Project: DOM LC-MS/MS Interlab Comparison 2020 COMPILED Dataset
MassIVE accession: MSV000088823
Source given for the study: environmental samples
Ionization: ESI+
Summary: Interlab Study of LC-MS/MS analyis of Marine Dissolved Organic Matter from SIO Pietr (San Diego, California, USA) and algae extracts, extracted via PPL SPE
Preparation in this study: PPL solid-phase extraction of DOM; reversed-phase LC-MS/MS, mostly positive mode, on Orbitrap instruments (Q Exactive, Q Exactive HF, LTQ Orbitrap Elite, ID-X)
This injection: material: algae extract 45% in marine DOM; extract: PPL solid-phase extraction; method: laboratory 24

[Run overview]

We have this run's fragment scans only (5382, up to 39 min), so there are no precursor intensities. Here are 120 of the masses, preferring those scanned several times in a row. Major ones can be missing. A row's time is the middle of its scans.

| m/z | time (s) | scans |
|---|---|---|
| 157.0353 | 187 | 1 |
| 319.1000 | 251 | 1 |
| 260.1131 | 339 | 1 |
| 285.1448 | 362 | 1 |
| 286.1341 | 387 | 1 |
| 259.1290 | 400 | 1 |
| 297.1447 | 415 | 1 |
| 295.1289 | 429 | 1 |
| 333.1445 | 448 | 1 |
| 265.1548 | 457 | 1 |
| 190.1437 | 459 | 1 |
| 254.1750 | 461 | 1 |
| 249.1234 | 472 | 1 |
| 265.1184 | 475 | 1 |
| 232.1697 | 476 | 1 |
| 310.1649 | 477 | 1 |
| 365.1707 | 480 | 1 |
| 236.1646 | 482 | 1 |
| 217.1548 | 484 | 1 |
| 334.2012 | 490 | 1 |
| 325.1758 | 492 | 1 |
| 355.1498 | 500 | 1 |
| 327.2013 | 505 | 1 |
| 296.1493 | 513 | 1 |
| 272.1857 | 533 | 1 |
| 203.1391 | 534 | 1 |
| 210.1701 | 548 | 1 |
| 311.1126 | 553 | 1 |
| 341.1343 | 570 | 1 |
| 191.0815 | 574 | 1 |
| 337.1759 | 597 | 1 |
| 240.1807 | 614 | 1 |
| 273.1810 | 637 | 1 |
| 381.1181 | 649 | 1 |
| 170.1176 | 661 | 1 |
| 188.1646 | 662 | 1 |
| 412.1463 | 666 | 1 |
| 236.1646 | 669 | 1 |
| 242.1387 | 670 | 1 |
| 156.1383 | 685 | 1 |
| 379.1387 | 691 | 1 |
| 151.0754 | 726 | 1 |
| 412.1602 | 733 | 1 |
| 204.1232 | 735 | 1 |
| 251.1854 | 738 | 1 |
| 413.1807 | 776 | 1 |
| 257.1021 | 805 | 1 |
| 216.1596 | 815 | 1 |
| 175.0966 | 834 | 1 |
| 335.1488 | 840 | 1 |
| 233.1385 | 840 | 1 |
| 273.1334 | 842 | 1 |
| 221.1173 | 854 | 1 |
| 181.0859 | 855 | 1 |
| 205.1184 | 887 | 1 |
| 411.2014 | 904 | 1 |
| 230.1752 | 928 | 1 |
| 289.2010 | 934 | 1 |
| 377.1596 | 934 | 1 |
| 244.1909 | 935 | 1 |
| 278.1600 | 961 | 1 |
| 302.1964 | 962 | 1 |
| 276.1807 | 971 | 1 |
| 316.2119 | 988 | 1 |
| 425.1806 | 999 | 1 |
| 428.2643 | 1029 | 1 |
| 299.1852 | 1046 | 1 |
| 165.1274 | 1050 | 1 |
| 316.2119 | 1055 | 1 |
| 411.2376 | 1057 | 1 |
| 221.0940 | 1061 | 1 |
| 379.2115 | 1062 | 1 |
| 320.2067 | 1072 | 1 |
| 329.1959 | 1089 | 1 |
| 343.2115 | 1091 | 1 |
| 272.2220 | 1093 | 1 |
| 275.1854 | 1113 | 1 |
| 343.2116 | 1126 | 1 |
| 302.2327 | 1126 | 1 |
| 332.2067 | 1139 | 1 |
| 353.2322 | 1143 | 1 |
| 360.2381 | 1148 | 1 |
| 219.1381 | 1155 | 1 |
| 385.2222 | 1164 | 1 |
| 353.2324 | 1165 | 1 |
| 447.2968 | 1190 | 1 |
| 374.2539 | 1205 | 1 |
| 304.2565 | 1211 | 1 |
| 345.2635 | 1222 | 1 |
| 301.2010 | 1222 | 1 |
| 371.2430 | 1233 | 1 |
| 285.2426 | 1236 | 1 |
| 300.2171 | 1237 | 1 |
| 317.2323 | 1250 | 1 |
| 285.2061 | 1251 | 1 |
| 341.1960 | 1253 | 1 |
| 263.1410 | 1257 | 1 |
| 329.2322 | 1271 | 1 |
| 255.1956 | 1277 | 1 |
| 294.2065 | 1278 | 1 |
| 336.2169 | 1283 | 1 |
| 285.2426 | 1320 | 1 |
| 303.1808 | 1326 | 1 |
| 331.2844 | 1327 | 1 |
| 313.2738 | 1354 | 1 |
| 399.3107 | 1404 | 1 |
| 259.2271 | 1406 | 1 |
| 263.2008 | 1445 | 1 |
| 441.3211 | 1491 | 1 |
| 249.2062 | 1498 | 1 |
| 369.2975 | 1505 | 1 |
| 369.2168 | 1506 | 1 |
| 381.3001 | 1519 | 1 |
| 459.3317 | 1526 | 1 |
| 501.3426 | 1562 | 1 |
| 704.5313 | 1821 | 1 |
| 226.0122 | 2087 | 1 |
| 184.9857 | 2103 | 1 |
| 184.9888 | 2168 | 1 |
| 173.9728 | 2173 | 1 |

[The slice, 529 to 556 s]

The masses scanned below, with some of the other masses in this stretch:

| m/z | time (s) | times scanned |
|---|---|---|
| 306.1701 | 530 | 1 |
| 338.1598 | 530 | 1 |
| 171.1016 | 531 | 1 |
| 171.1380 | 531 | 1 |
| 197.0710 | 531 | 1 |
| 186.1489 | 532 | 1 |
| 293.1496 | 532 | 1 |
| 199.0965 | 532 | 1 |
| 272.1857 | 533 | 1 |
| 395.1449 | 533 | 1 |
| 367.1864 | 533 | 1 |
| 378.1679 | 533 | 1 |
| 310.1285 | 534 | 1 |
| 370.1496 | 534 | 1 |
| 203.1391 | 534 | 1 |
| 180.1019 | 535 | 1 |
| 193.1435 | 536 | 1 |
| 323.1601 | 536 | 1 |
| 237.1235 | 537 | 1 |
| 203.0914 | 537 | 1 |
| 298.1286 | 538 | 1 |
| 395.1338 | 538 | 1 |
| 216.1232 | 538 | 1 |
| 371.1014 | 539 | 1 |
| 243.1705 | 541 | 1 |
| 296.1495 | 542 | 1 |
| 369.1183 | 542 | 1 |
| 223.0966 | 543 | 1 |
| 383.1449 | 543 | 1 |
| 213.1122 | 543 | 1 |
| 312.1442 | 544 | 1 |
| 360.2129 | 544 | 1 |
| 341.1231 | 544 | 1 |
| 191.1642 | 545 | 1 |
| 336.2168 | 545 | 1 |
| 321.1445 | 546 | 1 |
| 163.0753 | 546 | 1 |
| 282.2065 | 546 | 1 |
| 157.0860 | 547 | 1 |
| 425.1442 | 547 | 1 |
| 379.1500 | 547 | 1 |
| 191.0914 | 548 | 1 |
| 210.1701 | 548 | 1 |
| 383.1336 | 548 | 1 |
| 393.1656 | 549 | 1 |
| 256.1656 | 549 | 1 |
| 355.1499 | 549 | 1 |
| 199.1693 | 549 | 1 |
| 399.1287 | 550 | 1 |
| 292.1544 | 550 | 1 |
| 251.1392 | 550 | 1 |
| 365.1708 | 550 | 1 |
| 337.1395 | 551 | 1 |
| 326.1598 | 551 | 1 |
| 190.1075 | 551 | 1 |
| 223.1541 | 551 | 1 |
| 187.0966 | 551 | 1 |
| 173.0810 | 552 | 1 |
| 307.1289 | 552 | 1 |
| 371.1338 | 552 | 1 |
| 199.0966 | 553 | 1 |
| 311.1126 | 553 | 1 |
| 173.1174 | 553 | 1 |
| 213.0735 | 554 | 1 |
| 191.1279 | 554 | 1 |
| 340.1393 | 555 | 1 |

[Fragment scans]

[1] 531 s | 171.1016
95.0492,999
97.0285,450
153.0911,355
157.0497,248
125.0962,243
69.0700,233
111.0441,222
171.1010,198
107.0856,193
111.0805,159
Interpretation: Composition C9H15O3+; not identified further. Confidence 1.00.
Annotated peaks: 69.0700 C5H9+ (loss of C4H6O3); 95.0492 C6H7O+ (loss of C3H8O2); 97.0285 C5H5O2+ (loss of C4H10O); 107.0856 C8H11+ (loss of CH2O2 + H2O); 111.0441 C6H7O2+ (loss of C3H8O); 111.0805 C7H11O+ (loss of C2H4O2); 125.0962 C8H13O+ (loss of CH2O2); 153.0911 C9H13O2+ (loss of H2O); 171.1010 C9H15O3+ precursor

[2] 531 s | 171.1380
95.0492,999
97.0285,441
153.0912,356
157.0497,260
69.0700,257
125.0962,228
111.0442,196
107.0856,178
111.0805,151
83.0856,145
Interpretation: C10H19O2+; most likely C10H18O2 as [M+H]+. No structure assigned. Much of the strong signal is not assigned to this ion.

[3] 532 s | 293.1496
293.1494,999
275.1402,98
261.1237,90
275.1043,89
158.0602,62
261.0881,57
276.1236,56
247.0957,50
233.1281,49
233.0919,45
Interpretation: C15H21N2O4+; most likely C15H20N2O4 as [M+H]+. No structure assigned. Confidence 0.79.
Annotated peaks: 158.0602 C10H8NO+ (loss of C5H13NO3); 233.0919 C12H13N2O3+ (loss of C3H8O); 233.1281 C13H17N2O2+ (loss of C2H4O2); 261.1237 C14H17N2O3+ (loss of CH4O); 275.1402 C15H19N2O3+ (loss of H2O); 276.1236 C15H18NO4+ (loss of NH3); 293.1494 C15H21N2O4+ precursor

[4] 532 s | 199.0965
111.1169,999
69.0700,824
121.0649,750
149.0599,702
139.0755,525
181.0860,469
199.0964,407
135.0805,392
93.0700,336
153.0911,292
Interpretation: Composition C10H15O4+; not identified further. Confidence 1.00.
Annotated peaks: 69.0700 C5H9+ (loss of C5H6O4); 93.0700 C7H9+ (loss of C3H6O4); 111.1169 C8H15+ (loss of C2O4); 121.0649 C8H9O+ (loss of C2H6O3); 135.0805 C9H11O+ (loss of CH2O2 + H2O); 139.0755 C8H11O2+ (loss of C2H4O2); 149.0599 C9H9O2+; 153.0911 C9H13O2+ (loss of CH2O2); 181.0860 C10H13O3+ (loss of H2O); 199.0964 C10H15O4+ precursor

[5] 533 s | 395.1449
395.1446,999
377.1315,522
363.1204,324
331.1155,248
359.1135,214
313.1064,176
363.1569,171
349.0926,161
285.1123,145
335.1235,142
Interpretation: Likely metal adduct ion. Confidence 0.67.

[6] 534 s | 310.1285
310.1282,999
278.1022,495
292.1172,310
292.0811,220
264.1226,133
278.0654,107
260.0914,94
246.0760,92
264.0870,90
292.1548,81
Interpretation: Composition C15H20NO6+; not identified further. Confidence 1.00.
Annotated peaks: 246.0760 C13H12NO4+; 260.0914 C14H14NO4+; 264.0870 C13H14NO5+ (loss of C2H6O); 264.1226 C14H18NO4+ (loss of CH2O2); 278.1022 C14H16NO5+ (loss of CH4O); 310.1282 C15H20NO6+ precursor

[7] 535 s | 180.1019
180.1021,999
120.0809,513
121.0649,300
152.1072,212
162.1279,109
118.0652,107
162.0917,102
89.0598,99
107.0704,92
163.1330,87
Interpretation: Composition C10H14NO2+; not identified further. Possibly formed in the source. Confidence 1.00.
Annotated peaks: 118.0652 C8H8N+ (loss of C2H6O2); 120.0809 C8H10N+ (loss of C2H4O2); 121.0649 C8H9O+ (loss of C2H5NO); 152.1072 C9H14NO+ (loss of CO); 162.0917 C10H12NO+ (loss of H2O); 180.1021 C10H14NO2+ precursor

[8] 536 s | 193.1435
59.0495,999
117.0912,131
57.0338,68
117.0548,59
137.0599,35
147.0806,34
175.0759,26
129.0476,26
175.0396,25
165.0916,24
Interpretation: C9H21O4+; most likely C9H20O4 as [M+H]+. No structure assigned. Confidence 0.96.
Structure candidates for C9H20O4 [M+H]+, most likely first: 2-[2-(2-hydroxypropoxy)propoxy]propan-1-ol, CC(O)COC(C)COC(C)CO 0.21; 3-[3-(3-hydroxypropoxy)propoxy]propan-1-ol, OCCCOCCCOCCCO 0.07; something else 0.72
Annotated peaks: 57.0338 C3H5O+; 59.0495 C3H7O+ (loss of C6H14O3); 117.0912 C6H13O2+ (loss of C3H8O2)

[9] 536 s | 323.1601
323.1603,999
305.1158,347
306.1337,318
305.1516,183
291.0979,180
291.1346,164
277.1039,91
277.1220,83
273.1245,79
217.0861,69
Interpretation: Composition C16H23N2O5+; not identified further. Confidence 0.91.
Annotated peaks: 217.0861 C13H13O3+ (loss of C3H10N2O2); 273.1245 C15H17N2O3+; 291.1346 C15H19N2O4+ (loss of CH4O); 306.1337 C16H20NO5+ (loss of NH3); 323.1603 C16H23N2O5+ precursor

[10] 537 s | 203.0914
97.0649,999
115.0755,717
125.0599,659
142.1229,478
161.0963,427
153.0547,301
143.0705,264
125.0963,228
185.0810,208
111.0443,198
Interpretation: Composition C9H15O5+; not identified further. Confidence 1.00.
Annotated peaks: 97.0649 C6H9O+ (loss of C3H6O4); 111.0443 C6H7O2+ (loss of C3H8O3); 115.0755 C6H11O2+ (loss of C3H4O3); 125.0599 C7H9O2+ (loss of C2H6O3); 125.0963 C8H13O+ (loss of CH2O4); 143.0705 C7H11O3+ (loss of C2H4O2); 153.0547 C8H9O3+; 185.0810 C9H13O4+ (loss of H2O)

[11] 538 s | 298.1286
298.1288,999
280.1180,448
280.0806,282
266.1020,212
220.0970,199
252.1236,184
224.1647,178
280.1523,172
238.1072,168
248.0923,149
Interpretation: Composition C14H20NO6+; not identified further. Confidence 0.99.
Annotated peaks: 220.0970 C12H14NO3+ (loss of C2H6O3); 238.1072 C12H16NO4+ (loss of C2H4O2); 248.0923 C13H14NO4+; 252.1236 C13H18NO4+ (loss of CH2O2); 266.1020 C13H16NO5+ (loss of CH4O); 280.1180 C14H18NO5+ (loss of H2O); 298.1288 C14H20NO6+ precursor

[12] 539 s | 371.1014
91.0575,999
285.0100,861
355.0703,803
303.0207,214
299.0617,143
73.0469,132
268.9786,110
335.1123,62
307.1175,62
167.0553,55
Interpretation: Likely siloxane background ion. Confidence 0.55.

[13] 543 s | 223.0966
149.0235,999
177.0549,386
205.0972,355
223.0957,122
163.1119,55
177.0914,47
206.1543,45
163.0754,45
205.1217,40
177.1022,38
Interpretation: C12H15O4+; most likely C12H14O4 as [M+H]+. No structure assigned. Confidence 0.98.
Structure candidates for C12H14O4 [M+H]+, most likely first: Diethyl phthalate, CCOC(=O)c1ccccc1C(=O)OCC 0.18; something else 0.82
Annotated peaks: 149.0235 C8H5O3+ (loss of C4H10O); 163.0754 C10H11O2+ (loss of C2H4O2); 177.0549 C10H9O3+ (loss of C2H6O); 177.0914 C11H13O2+ (loss of CH2O2); 223.0957 C12H15O4+ precursor

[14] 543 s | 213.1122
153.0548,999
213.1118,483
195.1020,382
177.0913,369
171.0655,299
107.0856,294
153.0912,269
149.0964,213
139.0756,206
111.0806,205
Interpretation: Composition C11H17O4+; not identified further. Confidence 1.00.
Annotated peaks: 107.0856 C8H11+ (loss of C3H6O4); 111.0806 C7H11O+ (loss of C4H6O3); 139.0756 C8H11O2+ (loss of C3H6O2); 149.0964 C10H13O+ (loss of CH2O2 + H2O); 153.0548 C8H9O3+ (loss of C3H8O); 153.0912 C9H13O2+ (loss of C2H4O2); 171.0655 C8H11O4+ (loss of C3H6); 177.0913 C11H13O2+ (loss of 2 H2O); 195.1020 C11H15O3+ (loss of H2O); 213.1118 C11H17O4+ precursor

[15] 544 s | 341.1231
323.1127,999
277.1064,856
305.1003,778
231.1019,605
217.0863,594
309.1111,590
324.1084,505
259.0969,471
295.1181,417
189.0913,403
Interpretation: C16H21O8+; most likely C16H20O8 as [M+H]+. No structure assigned. Confidence 0.91.
Annotated peaks: 189.0913 C12H13O2+ (loss of C4H8O6); 217.0863 C13H13O3+ (loss of C3H8O5); 231.1019 C14H15O3+ (loss of C2H6O5); 259.0969 C15H15O4+; 277.1064 C15H17O5+ (loss of CH2O2 + H2O); 295.1181 C15H19O6+ (loss of CH2O2); 323.1127 C16H19O7+ (loss of H2O)

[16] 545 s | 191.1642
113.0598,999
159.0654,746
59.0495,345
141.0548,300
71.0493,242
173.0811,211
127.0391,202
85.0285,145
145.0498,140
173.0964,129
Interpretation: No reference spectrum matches. No confident formula. By mass alone: 59.0495 C3H7O+.

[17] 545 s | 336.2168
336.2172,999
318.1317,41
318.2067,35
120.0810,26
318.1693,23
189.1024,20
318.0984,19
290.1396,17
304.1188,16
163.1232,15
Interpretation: Best ion formula, uncertain: C19H30NO4+. A better scan would help confirm this.

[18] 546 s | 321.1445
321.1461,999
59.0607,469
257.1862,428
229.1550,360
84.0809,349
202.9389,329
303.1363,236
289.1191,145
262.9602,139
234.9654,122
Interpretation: Best ion formula, uncertain: C16H21N2O5+. The call may need more than this one scan.

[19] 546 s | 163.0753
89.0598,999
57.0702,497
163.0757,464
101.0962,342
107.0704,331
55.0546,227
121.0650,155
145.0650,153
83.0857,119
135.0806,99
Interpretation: Composition C10H11O2+; not identified further.

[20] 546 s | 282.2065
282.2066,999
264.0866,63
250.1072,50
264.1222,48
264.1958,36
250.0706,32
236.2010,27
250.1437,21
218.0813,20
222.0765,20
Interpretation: Best ion formula, uncertain: C16H28NO3+. The call may need more than this one scan.

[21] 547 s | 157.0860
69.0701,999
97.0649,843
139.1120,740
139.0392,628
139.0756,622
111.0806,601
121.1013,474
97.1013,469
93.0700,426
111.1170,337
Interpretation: C8H13O3+; most likely C8H12O3 as [M+H]+. No structure assigned. Confidence 0.75.
Annotated peaks: 69.0701 C5H9+ (loss of C3H4O3); 93.0700 C7H9+ (loss of CH2O2 + H2O); 97.0649 C6H9O+ (loss of C2H4O2); 111.0806 C7H11O+ (loss of CH2O2); 139.0756 C8H11O2+ (loss of H2O)

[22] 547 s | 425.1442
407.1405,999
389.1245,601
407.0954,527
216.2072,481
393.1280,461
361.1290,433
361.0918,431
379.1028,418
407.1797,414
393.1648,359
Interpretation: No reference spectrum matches. No confident formula. Losses from the precursor: 2 H2O to 389.1245, C2H6O to 379.1028, CH2O2 + H2O to 361.1290.

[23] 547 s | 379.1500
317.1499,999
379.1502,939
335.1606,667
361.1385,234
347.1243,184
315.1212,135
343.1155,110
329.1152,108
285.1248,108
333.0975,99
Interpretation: Best ion formula, uncertain: C18H23N2O7+. The call may need more than this one scan. Confidence 0.56.
Annotated peaks: 317.1499 C17H21N2O4+ (loss of CH2O3); 333.0975 C17H17O7+ (loss of CH6N2); 335.1606 C17H23N2O5+ (loss of CO2); 347.1243 C17H19N2O6+ (loss of CH4O); 379.1502 C18H23N2O7+ precursor

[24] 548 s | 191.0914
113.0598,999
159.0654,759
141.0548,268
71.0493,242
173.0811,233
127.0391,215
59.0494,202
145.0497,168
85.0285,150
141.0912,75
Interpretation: C8H15O5+; most likely C8H14O5 as [M+H]+. No structure assigned. Confidence 0.99.
Annotated peaks: 59.0494 C3H7O+ (loss of C5H8O4); 71.0493 C4H7O+ (loss of C4H8O4); 85.0285 C4H5O2+ (loss of C4H10O3); 113.0598 C6H9O2+ (loss of C2H6O3); 127.0391 C6H7O3+; 141.0548 C7H9O3+; 145.0497 C6H9O4+ (loss of C2H6O); 159.0654 C7H11O4+ (loss of CH4O); 173.0811 C8H13O4+ (loss of H2O)

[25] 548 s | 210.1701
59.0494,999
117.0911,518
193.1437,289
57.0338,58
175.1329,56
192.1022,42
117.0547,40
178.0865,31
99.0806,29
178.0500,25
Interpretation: C9H24NO4+; most likely C9H20O4 as [M+NH4]+. No structure assigned. Confidence 0.95.
Structure candidates for C9H20O4 [M+NH4]+, most likely first: 1-[2-(2-hydroxypropoxy)propoxy]propan-2-ol, CC(O)COCC(C)OCC(C)O 0.14; 3-[3-(3-hydroxypropoxy)propoxy]propan-1-ol, OCCCOCCCOCCCO 0.12; 2-[2-(2-hydroxypropoxy)propoxy]propan-1-ol, CC(O)COC(C)COC(C)CO 0.07; something else 0.67
Annotated peaks: 57.0338 C3H5O+; 59.0494 C3H7O+; 117.0911 C6H13O2+; 175.1329 C9H19O3+ (loss of H2O + NH3); 193.1437 C9H21O4+ (loss of NH3)

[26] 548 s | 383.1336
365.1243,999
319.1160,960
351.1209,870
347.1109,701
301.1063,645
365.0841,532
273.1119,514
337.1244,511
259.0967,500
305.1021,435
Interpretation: Best ion formula, uncertain: C18H23O9+. Confidence 0.82.
Annotated peaks: 259.0967 C15H15O4+ (loss of C3H8O5); 273.1119 C16H17O4+ (loss of C2H6O5); 305.1021 C16H17O6+ (loss of C2H6O3); 365.1243 C18H21O8+ (loss of H2O)

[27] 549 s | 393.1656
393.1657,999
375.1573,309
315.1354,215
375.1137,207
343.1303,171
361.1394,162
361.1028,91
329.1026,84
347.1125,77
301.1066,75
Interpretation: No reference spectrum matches. No confident formula. Losses from the precursor: CH4O to 361.1394.

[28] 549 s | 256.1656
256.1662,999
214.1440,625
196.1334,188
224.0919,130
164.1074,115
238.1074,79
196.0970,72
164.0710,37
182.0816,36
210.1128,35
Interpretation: Best ion formula, uncertain: C12H22N3O3+. Confidence 0.64.
Annotated peaks: 164.0710 C9H10NO2+; 164.1074 C10H14NO+ (loss of C2H8N2O2); 182.0816 C9H12NO3+ (loss of C3H10N2); 196.0970 C10H14NO3+ (loss of C2H8N2); 196.1334 C11H18NO2+ (loss of CH4N2O); 210.1128 C11H16NO3+ (loss of CH6N2); 214.1440 C11H20NO3+ (loss of CH2N2); 256.1662 C12H22N3O3+ precursor

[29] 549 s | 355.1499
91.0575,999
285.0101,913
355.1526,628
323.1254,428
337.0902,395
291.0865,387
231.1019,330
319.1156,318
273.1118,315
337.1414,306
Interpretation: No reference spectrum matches. No confident formula.

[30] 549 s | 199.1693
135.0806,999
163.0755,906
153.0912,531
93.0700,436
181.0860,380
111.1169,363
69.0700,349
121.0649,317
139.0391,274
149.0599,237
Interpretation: C12H23O2+; most likely C12H22O2 as [M+H]+. No structure assigned. Much of the strong signal is not assigned to this ion.

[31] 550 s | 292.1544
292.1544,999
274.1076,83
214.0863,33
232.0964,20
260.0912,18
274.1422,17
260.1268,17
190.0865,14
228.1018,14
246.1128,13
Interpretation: Best ion formula, uncertain: C16H22NO4+. A better scan would help confirm this.

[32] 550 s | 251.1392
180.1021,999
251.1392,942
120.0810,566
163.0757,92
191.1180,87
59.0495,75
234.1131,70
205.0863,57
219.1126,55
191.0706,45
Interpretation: Tentatively COC(=O)C(Cc1ccccc1)NC(=O)C(C)N or a related isomer (C13H18N2O3, [M+H]+). Confidence 0.61. Class: Carboxylic acids and derivatives.
Annotated peaks: 59.0495 C3H7O+ (loss of C10H12N2O2); 120.0810 C8H10N+ (loss of C5H9NO3); 163.0757 C10H11O2+ (loss of C3H8N2O); 180.1021 C10H14NO2+ (loss of C3H5NO); 191.0706 C11H11O3+ (loss of C2H8N2); 191.1180 C11H15N2O+ (loss of C2H4O2); 205.0863 C12H13O3+ (loss of CH6N2); 219.1126 C12H15N2O2+ (loss of CH4O); 234.1131 C13H16NO3+ (loss of NH3); 251.1392 C13H19N2O3+ precursor

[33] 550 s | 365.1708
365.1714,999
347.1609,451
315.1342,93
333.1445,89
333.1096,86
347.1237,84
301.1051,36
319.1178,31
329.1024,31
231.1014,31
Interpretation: Best ion formula, uncertain: C18H25N2O6+. The call may need more than this one scan. Confidence 0.73.
Annotated peaks: 231.1014 C14H15O3+ (loss of C4H10N2O3); 315.1342 C17H19N2O4+; 319.1178 C17H19O6+ (loss of CH6N2); 333.1445 C17H21N2O5+ (loss of CH4O); 347.1609 C18H23N2O5+ (loss of H2O); 365.1714 C18H25N2O6+ precursor

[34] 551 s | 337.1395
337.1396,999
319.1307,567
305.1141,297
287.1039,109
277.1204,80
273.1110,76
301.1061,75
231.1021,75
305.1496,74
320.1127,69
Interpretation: Composition C16H21N2O6+; not identified further.

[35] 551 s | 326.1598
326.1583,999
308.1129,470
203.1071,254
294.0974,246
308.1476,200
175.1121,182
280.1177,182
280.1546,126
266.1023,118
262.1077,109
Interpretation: C16H24NO6+; most likely C16H23NO6 as [M+H]+. No structure assigned. A better scan would help confirm this. Confidence 0.84.
Annotated peaks: 175.1121 C12H15O+ (loss of C4H9NO5); 203.1071 C13H15O2+ (loss of C3H9NO4); 262.1077 C14H16NO4+; 266.1023 C13H16NO5+ (loss of C3H8O); 280.1177 C14H18NO5+ (loss of C2H6O); 280.1546 C15H22NO4+ (loss of CH2O2); 326.1583 C16H24NO6+ precursor

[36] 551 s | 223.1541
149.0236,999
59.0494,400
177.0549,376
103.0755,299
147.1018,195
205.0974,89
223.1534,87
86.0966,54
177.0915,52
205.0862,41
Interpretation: Composition C10H23O5+; not identified further. Much of the strong signal is not assigned to this ion.

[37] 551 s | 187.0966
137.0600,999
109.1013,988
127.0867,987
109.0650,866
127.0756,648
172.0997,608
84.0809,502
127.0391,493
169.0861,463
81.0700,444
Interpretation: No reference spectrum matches. No confident formula. Losses from the precursor: H2O to 169.0861, C2H4O2 to 127.0756. By mass alone: 169.0861 C9H13O3+, 127.0867 C6H11N2O+, 127.0756 C7H11O2+, 127.0391 C6H7O3+, 109.1013 C8H13+, 109.0650 C7H9O+, 84.0809 C5H10N+, 81.0700 C6H9+. Commonly read as 84.0809 (lysine or pipecolate immonium), though other structures fit.

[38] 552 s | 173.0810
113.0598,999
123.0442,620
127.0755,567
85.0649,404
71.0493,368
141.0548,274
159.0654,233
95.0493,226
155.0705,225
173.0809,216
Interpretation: Composition C8H13O4+; not identified further. Confidence 1.00.
Annotated peaks: 71.0493 C4H7O+ (loss of C4H6O3); 85.0649 C5H9O+ (loss of C3H4O3); 95.0493 C6H7O+ (loss of C2H6O3); 113.0598 C6H9O2+ (loss of C2H4O2); 123.0442 C7H7O2+; 127.0755 C7H11O2+ (loss of CH2O2); 141.0548 C7H9O3+ (loss of CH4O); 155.0705 C8H11O3+ (loss of H2O); 159.0654 C7H11O4+ (loss of CH2); 173.0809 C8H13O4+ precursor

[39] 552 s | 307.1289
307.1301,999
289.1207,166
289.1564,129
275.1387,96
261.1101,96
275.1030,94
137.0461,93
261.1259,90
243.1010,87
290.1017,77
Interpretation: Composition C15H19N2O5+; not identified further. Confidence 0.99.
Annotated peaks: 275.1030 C14H15N2O4+ (loss of CH4O); 290.1017 C15H16NO5+ (loss of NH3); 307.1301 C15H19N2O5+ precursor

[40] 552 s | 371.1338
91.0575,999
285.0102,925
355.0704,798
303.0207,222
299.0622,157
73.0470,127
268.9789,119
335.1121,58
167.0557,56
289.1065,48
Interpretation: Likely siloxane background ion. Confidence 0.95.

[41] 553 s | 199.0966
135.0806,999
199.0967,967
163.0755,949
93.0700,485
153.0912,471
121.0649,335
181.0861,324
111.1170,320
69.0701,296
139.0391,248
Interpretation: Composition C10H15O4+; not identified further. Confidence 1.00.
Annotated peaks: 69.0701 C5H9+ (loss of C5H6O4); 93.0700 C7H9+ (loss of C3H6O4); 111.1170 C8H15+ (loss of C2O4); 121.0649 C8H9O+ (loss of C2H6O3); 135.0806 C9H11O+ (loss of CH2O2 + H2O); 139.0391 C7H7O3+ (loss of C3H8O); 153.0912 C9H13O2+ (loss of CH2O2); 163.0755 C10H11O2+ (loss of 2 H2O); 181.0861 C10H13O3+ (loss of H2O); 199.0967 C10H15O4+ precursor

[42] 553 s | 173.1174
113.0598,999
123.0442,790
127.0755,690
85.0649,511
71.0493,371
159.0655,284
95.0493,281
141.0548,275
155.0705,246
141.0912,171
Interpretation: C9H17O3+; most likely C9H16O3 as [M+H]+. No structure assigned. Confidence 0.93.
Annotated peaks: 71.0493 C4H7O+ (loss of C5H10O2); 85.0649 C5H9O+ (loss of C4H8O2); 95.0493 C6H7O+; 113.0598 C6H9O2+ (loss of C3H8O); 127.0755 C7H11O2+ (loss of C2H6O); 141.0912 C8H13O2+ (loss of CH4O)

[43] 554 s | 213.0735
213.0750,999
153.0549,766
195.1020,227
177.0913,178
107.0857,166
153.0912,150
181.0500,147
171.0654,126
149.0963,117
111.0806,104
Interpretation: C8H14NaO5+; most likely C8H14O5 as [M+Na]+. No structure assigned. Another ion of the same compound would help confirm this. Confidence 0.89.
Annotated peaks: 111.0806 C7H11O+ (loss of CH3NaO4); 153.0549 C8H9O3+; 171.0654 C8H11O4+; 213.0750 C8H14NaO5+ precursor

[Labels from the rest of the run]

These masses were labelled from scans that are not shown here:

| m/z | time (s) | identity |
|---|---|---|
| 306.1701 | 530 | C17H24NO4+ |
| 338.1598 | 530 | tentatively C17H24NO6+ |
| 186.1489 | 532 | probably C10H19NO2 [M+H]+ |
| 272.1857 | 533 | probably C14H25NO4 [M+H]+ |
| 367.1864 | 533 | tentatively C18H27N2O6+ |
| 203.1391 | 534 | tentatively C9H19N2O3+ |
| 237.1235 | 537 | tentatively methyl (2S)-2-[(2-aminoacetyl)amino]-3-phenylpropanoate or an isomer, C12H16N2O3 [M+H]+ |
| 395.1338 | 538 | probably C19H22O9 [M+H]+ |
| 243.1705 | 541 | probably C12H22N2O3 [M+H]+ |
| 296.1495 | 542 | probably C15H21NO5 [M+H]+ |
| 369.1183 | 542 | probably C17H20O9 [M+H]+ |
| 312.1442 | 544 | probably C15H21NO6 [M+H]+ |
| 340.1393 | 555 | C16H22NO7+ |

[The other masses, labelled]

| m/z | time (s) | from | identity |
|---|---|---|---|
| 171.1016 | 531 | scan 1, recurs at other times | C9H15O3+ (perhaps background, or a peak's tail) |
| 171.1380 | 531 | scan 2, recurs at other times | probably C10H18O2 [M+H]+ (the spectrum may be mixed) (perhaps background, or a peak's tail) |
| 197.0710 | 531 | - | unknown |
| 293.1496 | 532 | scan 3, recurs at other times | probably C15H20N2O4 [M+H]+ (perhaps background, or a peak's tail) |
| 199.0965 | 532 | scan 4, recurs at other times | C10H15O4+ (perhaps background, or a peak's tail) |
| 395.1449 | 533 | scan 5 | probably a metal adduct ion |
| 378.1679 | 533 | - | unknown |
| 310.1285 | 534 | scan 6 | C15H20NO6+ |
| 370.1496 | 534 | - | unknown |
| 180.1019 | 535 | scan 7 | C10H14NO2+ |
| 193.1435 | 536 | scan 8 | probably C9H20O4 [M+H]+ |
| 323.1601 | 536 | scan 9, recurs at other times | C16H23N2O5+ (perhaps background, or a peak's tail) |
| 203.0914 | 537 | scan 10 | C9H15O5+ |
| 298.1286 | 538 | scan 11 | C14H20NO6+ |
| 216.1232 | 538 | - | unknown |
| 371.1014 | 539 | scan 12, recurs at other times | probably a siloxane background ion (perhaps background, or a peak's tail) |
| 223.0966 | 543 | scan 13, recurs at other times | probably C12H14O4 [M+H]+ (perhaps background, or a peak's tail) |
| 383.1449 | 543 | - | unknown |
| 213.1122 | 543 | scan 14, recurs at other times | C11H17O4+ (perhaps background, or a peak's tail) |
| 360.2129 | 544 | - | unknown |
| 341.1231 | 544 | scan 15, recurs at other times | probably C16H20O8 [M+H]+ (perhaps background, or a peak's tail) |
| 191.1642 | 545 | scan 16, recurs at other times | unknown (perhaps background, or a peak's tail) |
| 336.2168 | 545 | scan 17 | tentatively C19H30NO4+ |
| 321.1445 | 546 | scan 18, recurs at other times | tentatively C16H21N2O5+ (perhaps background, or a peak's tail) |
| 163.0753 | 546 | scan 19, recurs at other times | probably C10H11O2+ (perhaps background, or a peak's tail) |
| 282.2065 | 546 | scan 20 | tentatively C16H28NO3+ |
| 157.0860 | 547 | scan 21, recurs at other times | probably C8H12O3 [M+H]+ (perhaps background, or a peak's tail) |
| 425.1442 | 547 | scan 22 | unknown |
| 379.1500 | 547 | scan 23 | tentatively C18H23N2O7+ |
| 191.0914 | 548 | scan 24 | probably C8H14O5 [M+H]+ |
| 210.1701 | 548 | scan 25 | probably C9H20O4 [M+NH4]+ |
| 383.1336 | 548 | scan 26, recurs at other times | tentatively C18H23O9+ (perhaps background, or a peak's tail) |
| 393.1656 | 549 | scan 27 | unknown |
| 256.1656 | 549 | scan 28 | tentatively C12H22N3O3+ |
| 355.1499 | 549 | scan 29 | unknown |
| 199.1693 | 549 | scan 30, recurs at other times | probably C12H22O2 [M+H]+ (the spectrum may be mixed) (perhaps background, or a peak's tail) |
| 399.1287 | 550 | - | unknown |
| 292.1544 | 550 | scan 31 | tentatively C16H22NO4+ |
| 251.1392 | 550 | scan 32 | tentatively COC(=O)C(Cc1ccccc1)NC(=O)C(C)N or an isomer, C13H18N2O3 [M+H]+ |
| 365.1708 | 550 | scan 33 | tentatively C18H25N2O6+ |
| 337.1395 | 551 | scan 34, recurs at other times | probably C16H21N2O6+ (perhaps background, or a peak's tail) |
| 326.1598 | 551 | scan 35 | probably C16H23NO6 [M+H]+ |
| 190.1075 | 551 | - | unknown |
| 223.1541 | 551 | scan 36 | probably C10H23O5+ (the spectrum may be mixed) |
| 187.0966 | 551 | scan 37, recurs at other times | unknown (perhaps background, or a peak's tail) |
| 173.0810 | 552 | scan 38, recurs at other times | C8H13O4+ (perhaps background, or a peak's tail) |
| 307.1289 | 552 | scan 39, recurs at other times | C15H19N2O5+ (perhaps background, or a peak's tail) |
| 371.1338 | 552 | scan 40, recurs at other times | probably a siloxane background ion (perhaps background, or a peak's tail) |
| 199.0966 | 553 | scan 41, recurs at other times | C10H15O4+ (perhaps background, or a peak's tail) |
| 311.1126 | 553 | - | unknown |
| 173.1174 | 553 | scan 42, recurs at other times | probably C9H16O3 [M+H]+ (perhaps background, or a peak's tail) |
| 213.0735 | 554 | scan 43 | probably C8H14O5 [M+Na]+ |
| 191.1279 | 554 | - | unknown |